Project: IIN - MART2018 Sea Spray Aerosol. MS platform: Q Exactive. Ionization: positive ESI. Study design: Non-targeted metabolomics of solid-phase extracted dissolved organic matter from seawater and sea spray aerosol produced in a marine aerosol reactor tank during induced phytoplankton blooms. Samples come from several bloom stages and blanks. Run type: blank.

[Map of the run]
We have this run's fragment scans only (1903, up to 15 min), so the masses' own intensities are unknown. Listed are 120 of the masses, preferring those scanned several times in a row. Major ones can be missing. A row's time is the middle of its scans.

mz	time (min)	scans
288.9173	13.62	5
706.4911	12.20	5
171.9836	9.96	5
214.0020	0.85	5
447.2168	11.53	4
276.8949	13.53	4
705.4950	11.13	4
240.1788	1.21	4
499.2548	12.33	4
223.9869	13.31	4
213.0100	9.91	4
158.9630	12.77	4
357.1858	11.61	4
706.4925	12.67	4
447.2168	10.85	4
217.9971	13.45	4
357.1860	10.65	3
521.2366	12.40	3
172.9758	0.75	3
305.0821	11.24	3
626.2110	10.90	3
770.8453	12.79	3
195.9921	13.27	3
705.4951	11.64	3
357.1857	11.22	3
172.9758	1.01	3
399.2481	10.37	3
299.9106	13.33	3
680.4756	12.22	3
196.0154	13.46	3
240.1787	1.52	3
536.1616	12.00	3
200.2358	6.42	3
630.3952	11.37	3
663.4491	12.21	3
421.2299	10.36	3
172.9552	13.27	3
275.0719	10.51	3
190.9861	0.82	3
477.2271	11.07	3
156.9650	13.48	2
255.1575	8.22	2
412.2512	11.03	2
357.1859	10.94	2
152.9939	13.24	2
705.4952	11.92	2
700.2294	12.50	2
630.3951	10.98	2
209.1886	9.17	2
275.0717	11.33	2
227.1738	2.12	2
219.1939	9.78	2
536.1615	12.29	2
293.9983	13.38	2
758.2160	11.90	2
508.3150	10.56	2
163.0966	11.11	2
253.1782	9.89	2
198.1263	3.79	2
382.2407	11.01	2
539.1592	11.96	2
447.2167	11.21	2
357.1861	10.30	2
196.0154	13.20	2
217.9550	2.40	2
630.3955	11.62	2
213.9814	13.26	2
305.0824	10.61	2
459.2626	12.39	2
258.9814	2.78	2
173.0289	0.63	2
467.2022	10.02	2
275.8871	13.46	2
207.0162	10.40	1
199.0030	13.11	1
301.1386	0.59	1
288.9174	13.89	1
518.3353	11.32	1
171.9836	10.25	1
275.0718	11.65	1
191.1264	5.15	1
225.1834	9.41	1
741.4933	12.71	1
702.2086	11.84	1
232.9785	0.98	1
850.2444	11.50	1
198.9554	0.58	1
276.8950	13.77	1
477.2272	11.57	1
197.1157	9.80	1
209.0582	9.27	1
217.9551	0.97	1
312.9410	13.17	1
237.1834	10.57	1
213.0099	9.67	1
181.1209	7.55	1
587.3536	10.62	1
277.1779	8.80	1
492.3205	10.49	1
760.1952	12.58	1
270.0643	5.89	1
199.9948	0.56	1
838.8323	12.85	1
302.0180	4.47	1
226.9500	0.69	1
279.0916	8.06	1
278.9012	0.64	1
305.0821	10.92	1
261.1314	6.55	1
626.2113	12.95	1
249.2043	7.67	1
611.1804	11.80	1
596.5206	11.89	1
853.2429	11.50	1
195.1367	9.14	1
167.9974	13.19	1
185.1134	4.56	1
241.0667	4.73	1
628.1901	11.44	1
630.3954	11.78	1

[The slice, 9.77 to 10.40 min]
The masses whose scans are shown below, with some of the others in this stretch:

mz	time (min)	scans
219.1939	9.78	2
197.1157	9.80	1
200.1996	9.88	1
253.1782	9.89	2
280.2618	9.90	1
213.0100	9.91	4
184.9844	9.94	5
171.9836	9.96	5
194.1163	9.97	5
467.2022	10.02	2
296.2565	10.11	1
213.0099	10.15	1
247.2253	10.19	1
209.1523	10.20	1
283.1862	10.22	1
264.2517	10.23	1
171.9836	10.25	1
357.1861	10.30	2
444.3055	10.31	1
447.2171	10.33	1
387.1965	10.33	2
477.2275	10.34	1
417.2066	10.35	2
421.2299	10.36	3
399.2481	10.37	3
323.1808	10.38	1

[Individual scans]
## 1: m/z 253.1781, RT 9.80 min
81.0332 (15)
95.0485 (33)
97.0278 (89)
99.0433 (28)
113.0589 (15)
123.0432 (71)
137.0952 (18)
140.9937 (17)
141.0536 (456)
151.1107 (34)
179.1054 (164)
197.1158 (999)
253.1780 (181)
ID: Ion C15H25O3+, likely [M+H]+ of C15H24O3; structure open. Confidence 0.94.
Possible structures for C15H24O3 [M+H]+ (probability): 5,7-ditert-butyl-8-oxabicyclo[3.2.1]octane-3,6-dione, CC(C)(C)C1C(=O)C2(C(C)(C)C)CC(=O)CC1O2: 9% | CC(C)(C)CC(=O)C=CC=CC(=O)OC(C)(C)C (in silico): 4% | something else: 87%
Fragment ions: m/z 97.0278 C5H5O2+ | m/z 123.0432 C7H7O2+ | m/z 141.0536 C7H9O3+ | m/z 179.1054 C11H15O2+ | m/z 197.1158 C11H17O3+ | m/z 253.1780 C15H25O3+ precursor

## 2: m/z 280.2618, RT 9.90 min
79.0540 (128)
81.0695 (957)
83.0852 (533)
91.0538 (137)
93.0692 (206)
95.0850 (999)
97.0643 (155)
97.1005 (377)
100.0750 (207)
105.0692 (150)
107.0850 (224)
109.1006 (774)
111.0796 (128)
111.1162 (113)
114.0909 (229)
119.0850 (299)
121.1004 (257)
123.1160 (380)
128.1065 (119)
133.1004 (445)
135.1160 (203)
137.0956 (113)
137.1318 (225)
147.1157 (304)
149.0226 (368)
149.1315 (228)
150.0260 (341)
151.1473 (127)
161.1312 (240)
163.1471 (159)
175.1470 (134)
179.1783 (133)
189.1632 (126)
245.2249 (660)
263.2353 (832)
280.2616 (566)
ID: Ion formula C18H34NO+; adduct and structure open. Confidence 0.99.
Fragment ions: m/z 79.0540 C6H7+ | m/z 81.0695 C6H9+ | m/z 83.0852 C6H11+ | m/z 91.0538 C7H7+ | m/z 93.0692 C7H9+ | m/z 95.0850 C7H11+ | m/z 97.0643 C6H9O+ | m/z 97.1005 C7H13+ | m/z 100.0750 C5H10NO+ | m/z 105.0692 C8H9+ | m/z 107.0850 C8H11+ | m/z 109.1006 C8H13+ | m/z 111.0796 C7H11O+ | m/z 111.1162 C8H15+ | m/z 114.0909 C6H12NO+ | m/z 119.0850 C9H11+ | m/z 121.1004 C9H13+ | m/z 123.1160 C9H15+ | m/z 128.1065 C7H14NO+ | m/z 133.1004 C10H13+ | m/z 135.1160 C10H15+ | m/z 137.0956 C9H13O+ | m/z 137.1318 C10H17+ | m/z 147.1157 C11H15+ | m/z 149.1315 C11H17+ | m/z 151.1473 C11H19+ | m/z 163.1471 C12H19+ | m/z 179.1783 C13H23+ | m/z 245.2249 C18H29+ | m/z 263.2353 C18H31O+ | m/z 280.2616 C18H34NO+ precursor

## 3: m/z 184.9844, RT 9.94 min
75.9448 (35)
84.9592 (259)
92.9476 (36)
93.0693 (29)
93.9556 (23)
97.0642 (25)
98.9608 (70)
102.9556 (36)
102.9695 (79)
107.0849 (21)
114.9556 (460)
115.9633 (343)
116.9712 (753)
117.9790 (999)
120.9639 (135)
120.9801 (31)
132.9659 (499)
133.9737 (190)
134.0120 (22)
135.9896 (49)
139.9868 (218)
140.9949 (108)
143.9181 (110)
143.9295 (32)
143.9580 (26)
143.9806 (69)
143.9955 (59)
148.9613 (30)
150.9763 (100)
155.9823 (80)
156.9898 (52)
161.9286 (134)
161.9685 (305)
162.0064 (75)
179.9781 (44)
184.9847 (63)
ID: Likely inorganic or metal-containing ion. Confidence 0.80.

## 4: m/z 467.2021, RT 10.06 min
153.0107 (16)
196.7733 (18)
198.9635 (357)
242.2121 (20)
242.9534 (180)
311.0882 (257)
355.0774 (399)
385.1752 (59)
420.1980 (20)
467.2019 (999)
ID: Tentative formulas, best first: C19H35N2O9S+, score 0.55. Assuming C19H35N2O9S+: assigned ions: 385.1752 C18H29N2O5S+, 355.0774 C11H19N2O9S+, 311.0882 C10H19N2O7S+, 242.9534 C3H3N2O9S+, 198.9635 C2H3N2O7S+, 153.0107 C6H5N2OS+. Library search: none.

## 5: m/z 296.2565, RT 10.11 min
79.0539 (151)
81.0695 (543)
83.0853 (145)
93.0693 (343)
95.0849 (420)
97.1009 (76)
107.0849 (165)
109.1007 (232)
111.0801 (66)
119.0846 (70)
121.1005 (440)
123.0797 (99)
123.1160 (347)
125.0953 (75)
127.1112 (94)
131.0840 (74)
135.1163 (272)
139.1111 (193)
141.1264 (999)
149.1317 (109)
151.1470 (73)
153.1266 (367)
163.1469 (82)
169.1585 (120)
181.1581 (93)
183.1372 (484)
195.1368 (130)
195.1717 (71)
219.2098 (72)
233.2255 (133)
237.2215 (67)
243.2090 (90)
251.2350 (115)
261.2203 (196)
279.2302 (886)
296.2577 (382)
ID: Ion formula C18H34NO2+; adduct and structure open. Confidence 1.00.
Fragment ions: m/z 79.0539 C6H7+ | m/z 81.0695 C6H9+ | m/z 83.0853 C6H11+ | m/z 93.0693 C7H9+ | m/z 95.0849 C7H11+ | m/z 97.1009 C7H13+ | m/z 107.0849 C8H11+ | m/z 109.1007 C8H13+ | m/z 111.0801 C7H11O+ | m/z 119.0846 C9H11+ | m/z 121.1005 C9H13+ | m/z 123.0797 C8H11O+ | m/z 123.1160 C9H15+ | m/z 125.0953 C8H13O+ | m/z 127.1112 C8H15O+ | m/z 131.0840 C10H11+ | m/z 135.1163 C10H15+ | m/z 139.1111 C9H15O+ | m/z 141.1264 C9H17O+ | m/z 149.1317 C11H17+ | m/z 151.1470 C11H19+ | m/z 153.1266 C10H17O+ | m/z 163.1469 C12H19+ | m/z 169.1585 C11H21O+ | m/z 181.1581 C12H21O+ | m/z 183.1372 C11H19O2+ | m/z 195.1368 C12H19O2+ | m/z 219.2098 C16H27+ | m/z 233.2255 C17H29+ | m/z 243.2090 C18H27+ | m/z 251.2350 C17H31O+ | m/z 261.2203 C18H29O+ | m/z 279.2302 C18H31O2+ | m/z 296.2577 C18H34NO2+ precursor

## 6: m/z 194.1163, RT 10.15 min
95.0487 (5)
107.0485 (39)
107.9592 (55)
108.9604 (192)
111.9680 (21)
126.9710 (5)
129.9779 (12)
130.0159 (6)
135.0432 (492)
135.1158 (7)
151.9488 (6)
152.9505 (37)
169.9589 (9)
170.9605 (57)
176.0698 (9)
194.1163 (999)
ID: Ion formula C11H16NO2+; adduct and structure open. Confidence 0.96.
Possible structures for C11H16NO2 [M]+ (probability): (4-carboxyphenyl)methyl-trimethylazanium, C[N+](C)(C)Cc1ccc(C(=O)O)cc1: 30% | something else: 70%
Fragment ions: m/z 107.0485 C7H7O+ | m/z 135.0432 C8H7O2+ | m/z 194.1163 C11H16NO2+ precursor

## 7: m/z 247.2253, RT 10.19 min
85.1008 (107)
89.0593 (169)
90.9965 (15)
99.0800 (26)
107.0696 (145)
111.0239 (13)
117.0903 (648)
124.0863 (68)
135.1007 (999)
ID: Ion C14H31O3+, likely [M+H]+ of C14H30O3; structure open. Confidence 0.95.
Possible structures for C14H30O3 [M+H]+ (probability): 1-[2-(2-ethoxyethoxy)ethoxy]octane, CCCCCCCCOCCOCCOCC: 27% | something else: 73%
Fragment ions: m/z 85.1008 C6H13+ | m/z 107.0696 C4H11O3+ | m/z 117.0903 C6H13O2+ | m/z 135.1007 C6H15O3+

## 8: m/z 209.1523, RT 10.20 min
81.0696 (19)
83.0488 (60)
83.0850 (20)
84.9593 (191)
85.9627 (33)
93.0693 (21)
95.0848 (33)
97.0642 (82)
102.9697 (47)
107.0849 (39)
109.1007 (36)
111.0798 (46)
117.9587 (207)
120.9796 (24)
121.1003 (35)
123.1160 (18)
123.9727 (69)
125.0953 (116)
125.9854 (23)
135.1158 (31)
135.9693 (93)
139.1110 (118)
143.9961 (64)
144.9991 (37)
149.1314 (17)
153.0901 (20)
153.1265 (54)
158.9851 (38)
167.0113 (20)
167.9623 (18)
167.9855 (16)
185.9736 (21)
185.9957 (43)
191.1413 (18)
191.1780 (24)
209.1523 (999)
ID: Ion formula C13H21O2+; adduct and structure open.

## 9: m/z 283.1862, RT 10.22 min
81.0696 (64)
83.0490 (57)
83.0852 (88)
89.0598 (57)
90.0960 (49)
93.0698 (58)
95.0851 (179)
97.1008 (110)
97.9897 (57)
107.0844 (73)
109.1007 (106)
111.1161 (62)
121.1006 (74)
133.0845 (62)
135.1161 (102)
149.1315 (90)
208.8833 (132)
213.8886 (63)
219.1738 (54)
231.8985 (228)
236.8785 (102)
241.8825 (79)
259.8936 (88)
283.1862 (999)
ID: Tentative composition C14H28NaO4+. The call may need more than this one scan. Confidence 0.58.
Fragment ions: m/z 81.0696 C6H9+ | m/z 83.0490 C5H7O+ | m/z 83.0852 C6H11+ | m/z 93.0698 C7H9+ | m/z 95.0851 C7H11+ | m/z 97.1008 C7H13+ | m/z 107.0844 C8H11+ | m/z 109.1007 C8H13+ | m/z 111.1161 C8H15+ | m/z 121.1006 C9H13+ | m/z 135.1161 C10H15+ | m/z 149.1315 C11H17+ | m/z 283.1862 C14H28NaO4+ precursor

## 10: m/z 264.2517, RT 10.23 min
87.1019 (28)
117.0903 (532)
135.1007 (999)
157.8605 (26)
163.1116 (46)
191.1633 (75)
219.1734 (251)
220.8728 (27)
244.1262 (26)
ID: Elutes with scan 7, and together they fit one molecule, C14H30O3, as [M+H]+ there and [M+NH4]+ here. The ion is then C14H34NO3+.
Possible structures for C14H30O3 [M+NH4]+ (probability): CC(C)(C)OCCCOCCCOC(C)(C)C: 12% | something else: 88%
Fragment ions: m/z 117.0903 C6H13O2+ | m/z 135.1007 C6H15O3+ | m/z 191.1633 C10H23O3+

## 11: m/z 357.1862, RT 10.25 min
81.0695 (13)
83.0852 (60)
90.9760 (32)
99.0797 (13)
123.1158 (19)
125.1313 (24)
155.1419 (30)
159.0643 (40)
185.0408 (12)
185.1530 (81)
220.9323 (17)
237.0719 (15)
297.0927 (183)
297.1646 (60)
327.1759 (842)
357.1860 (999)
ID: Tentative composition C16H30NaO7+. Confidence 0.62.
Fragment ions: m/z 83.0852 C6H11+ | m/z 159.0643 C7H11O4+ | m/z 185.1530 C11H21O2+ | m/z 297.1646 C14H26NaO5+ | m/z 327.1759 C15H28NaO6+ | m/z 357.1860 C16H30NaO7+ precursor

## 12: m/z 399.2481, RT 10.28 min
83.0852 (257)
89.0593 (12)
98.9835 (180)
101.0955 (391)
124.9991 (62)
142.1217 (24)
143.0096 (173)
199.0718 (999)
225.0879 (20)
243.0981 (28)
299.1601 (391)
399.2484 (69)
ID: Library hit: Tri(butoxyethyl)phosphate; C18H39O7P; [M+H]+; O(CCCC)CCOP(=O)(OCCOCCCC)OCCOCCCC.
Fragment ions: m/z 83.0852 C6H11+ | m/z 98.9835 H4O4P+ | m/z 101.0955 C6H13O+ (*CCOCCCC) | m/z 124.9991 C2H6O4P+ | m/z 143.0096 C2H8O5P+ | m/z 199.0718 C6H16O5P+ | m/z 225.0879 C8H18O5P+ | m/z 243.0981 C8H20O6P+ | m/z 299.1601 C12H28O6P+ (*OP(=O)(OCCOCCCC)OCCOCCCC) | m/z 399.2484 C18H40O7P+ precursor

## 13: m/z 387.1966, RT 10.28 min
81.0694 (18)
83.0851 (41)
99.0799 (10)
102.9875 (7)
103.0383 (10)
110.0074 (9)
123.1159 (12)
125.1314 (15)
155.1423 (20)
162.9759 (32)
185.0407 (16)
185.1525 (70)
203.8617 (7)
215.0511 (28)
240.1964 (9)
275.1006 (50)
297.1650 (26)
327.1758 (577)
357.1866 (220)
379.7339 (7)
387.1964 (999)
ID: Tentative composition C17H32NaO8+. Confidence 0.70.
Fragment ions: m/z 83.0851 C6H11+ | m/z 185.1525 C11H21O2+ | m/z 215.0511 C7H12NaO6+ | m/z 297.1650 C14H26NaO5+ | m/z 327.1758 C15H28NaO6+ | m/z 357.1866 C16H30NaO7+ | m/z 387.1964 C17H32NaO8+ precursor

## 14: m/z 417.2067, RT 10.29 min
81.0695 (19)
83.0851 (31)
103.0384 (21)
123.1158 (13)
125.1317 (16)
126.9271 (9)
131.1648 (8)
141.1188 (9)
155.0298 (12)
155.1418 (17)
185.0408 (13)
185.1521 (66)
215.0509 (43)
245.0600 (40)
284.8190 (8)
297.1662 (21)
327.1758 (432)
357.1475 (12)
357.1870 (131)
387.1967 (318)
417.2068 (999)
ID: Mass differences fit CH2O to 387.1967, C2H4O2 to 357.1870. Tentative formulas, best first: C24H33O4S+, score 0.32. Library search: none.

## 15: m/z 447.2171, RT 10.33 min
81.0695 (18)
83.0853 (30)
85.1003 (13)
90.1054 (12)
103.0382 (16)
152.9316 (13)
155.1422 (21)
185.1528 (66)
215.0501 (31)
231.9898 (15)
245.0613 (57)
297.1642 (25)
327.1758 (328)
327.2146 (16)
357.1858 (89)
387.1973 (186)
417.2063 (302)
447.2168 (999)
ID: Mass differences fit CH2O to 417.2063, C2H4O2 to 387.1973. Tentative formulas, best first: C19H36NaO10+, score 0.56; C25H35O5S+, score 0.34. The first would be C19H36O10 as [M+Na]+. Assuming C19H36NaO10+: peaks explained: 417.2063 C18H34NaO9+, 357.1858 C16H30NaO7+, 327.2146 C18H31O5+, 327.1758 C15H28NaO6+, 297.1642 C14H26NaO5+, 245.0613 C8H14NaO7+, 185.1528 C11H21O2+, 155.1422 C10H19O+, 103.0382 C4H7O3+, 83.0853 C6H11+, 81.0695 C6H9+. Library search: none.

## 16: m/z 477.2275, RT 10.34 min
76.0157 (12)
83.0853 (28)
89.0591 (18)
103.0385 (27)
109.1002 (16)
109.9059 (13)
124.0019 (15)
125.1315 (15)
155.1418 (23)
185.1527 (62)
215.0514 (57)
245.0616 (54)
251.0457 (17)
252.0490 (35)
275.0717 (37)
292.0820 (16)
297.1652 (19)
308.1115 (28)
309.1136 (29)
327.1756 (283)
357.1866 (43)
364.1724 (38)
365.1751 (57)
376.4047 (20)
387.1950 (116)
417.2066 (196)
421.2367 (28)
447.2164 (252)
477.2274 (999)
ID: Tentative composition C20H38NaO11+. Confidence 0.66.
Fragment ions: m/z 83.0853 C6H11+ | m/z 89.0591 C4H9O2+ | m/z 103.0385 C4H7O3+ | m/z 109.1002 C8H13+ | m/z 125.1315 C9H17+ | m/z 155.1418 C10H19O+ | m/z 185.1527 C11H21O2+ | m/z 215.0514 C7H12NaO6+ | m/z 245.0616 C8H14NaO7+ | m/z 275.0717 C9H16NaO8+ | m/z 297.1652 C14H26NaO5+ | m/z 309.1136 C10H22NaO9+ | m/z 327.1756 C15H28NaO6+ | m/z 357.1866 C16H30NaO7+ | m/z 365.1751 C14H30NaO9+ | m/z 387.1950 C17H32NaO8+ | m/z 417.2066 C18H34NaO9+ | m/z 421.2367 C18H38NaO9+ | m/z 447.2164 C19H36NaO10+ | m/z 477.2274 C20H38NaO11+ precursor

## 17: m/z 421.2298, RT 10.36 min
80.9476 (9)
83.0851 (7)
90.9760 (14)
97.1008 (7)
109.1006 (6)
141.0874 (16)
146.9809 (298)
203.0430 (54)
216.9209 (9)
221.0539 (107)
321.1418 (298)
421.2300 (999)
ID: Appears at about the same time as scan 12, and together they fit one molecule, C18H39O7P, as [M+H]+ there and [M+Na]+ here. That would make the ion C18H39NaO7P+.
Possible structures for C18H39O7P [M+Na]+ (probability): Tri(butoxyethyl)phosphate, CCCCOCCOP(=O)(OCCOCCCC)OCCOCCCC: 17% | something else: 83%
Fragment ions: m/z 141.0874 C6H14NaO2+ | m/z 146.9809 C2H5NaO4P+ | m/z 203.0430 C6H13NaO4P+ | m/z 221.0539 C6H15NaO5P+ | m/z 321.1418 C12H27NaO6P+ | m/z 421.2300 C18H39NaO7P+ precursor

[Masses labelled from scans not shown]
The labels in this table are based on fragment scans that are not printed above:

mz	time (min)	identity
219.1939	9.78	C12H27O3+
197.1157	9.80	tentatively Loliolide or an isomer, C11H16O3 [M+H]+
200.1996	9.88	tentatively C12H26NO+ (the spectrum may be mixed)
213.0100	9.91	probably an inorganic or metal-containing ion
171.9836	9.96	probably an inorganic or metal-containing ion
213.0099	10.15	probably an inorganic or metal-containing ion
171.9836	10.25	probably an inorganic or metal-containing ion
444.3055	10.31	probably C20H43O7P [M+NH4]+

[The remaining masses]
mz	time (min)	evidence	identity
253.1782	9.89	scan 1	probably C15H24O3 [M+H]+
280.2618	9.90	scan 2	C18H34NO+
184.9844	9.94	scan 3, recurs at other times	probably an inorganic or metal-containing ion (perhaps background, or a peak's tail)
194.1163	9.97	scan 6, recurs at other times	C11H16NO2+ (perhaps background, or a peak's tail)
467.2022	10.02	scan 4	unknown
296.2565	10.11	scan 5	C18H34NO2+
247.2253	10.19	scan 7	probably C14H30O3 [M+H]+
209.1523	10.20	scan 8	probably C13H21O2+
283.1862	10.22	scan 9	tentatively C14H28NaO4+
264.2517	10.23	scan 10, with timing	probably [M+NH4]+ of the molecule that gives 247.2253 (C14H30O3)
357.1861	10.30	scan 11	tentatively C16H30NaO7+
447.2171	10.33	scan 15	unknown
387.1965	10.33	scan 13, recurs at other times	tentatively C17H32NaO8+ (perhaps background, or a peak's tail)
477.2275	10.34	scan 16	tentatively C20H38NaO11+
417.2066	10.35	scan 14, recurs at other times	unknown (perhaps background, or a peak's tail)
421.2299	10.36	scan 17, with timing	probably [M+Na]+ of the molecule that gives 399.2481 (putatively Tri(butoxyethyl)phosphate), usually a lab contaminant
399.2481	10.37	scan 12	putatively Tri(butoxyethyl)phosphate, C18H39O7P [M+H]+, usually a lab contaminant
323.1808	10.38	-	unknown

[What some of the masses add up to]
- At 10.19 min, 2 masses probably come from one molecule, C14H30O3: 247.2253 [M+H]+ and 264.2517 [M+NH4]+.
- At 10.37 min, 2 masses probably come from one molecule, putatively Tri(butoxyethyl)phosphate (C18H39O7P), usually a lab contaminant: 399.2481 [M+H]+ and 421.2299 [M+Na]+.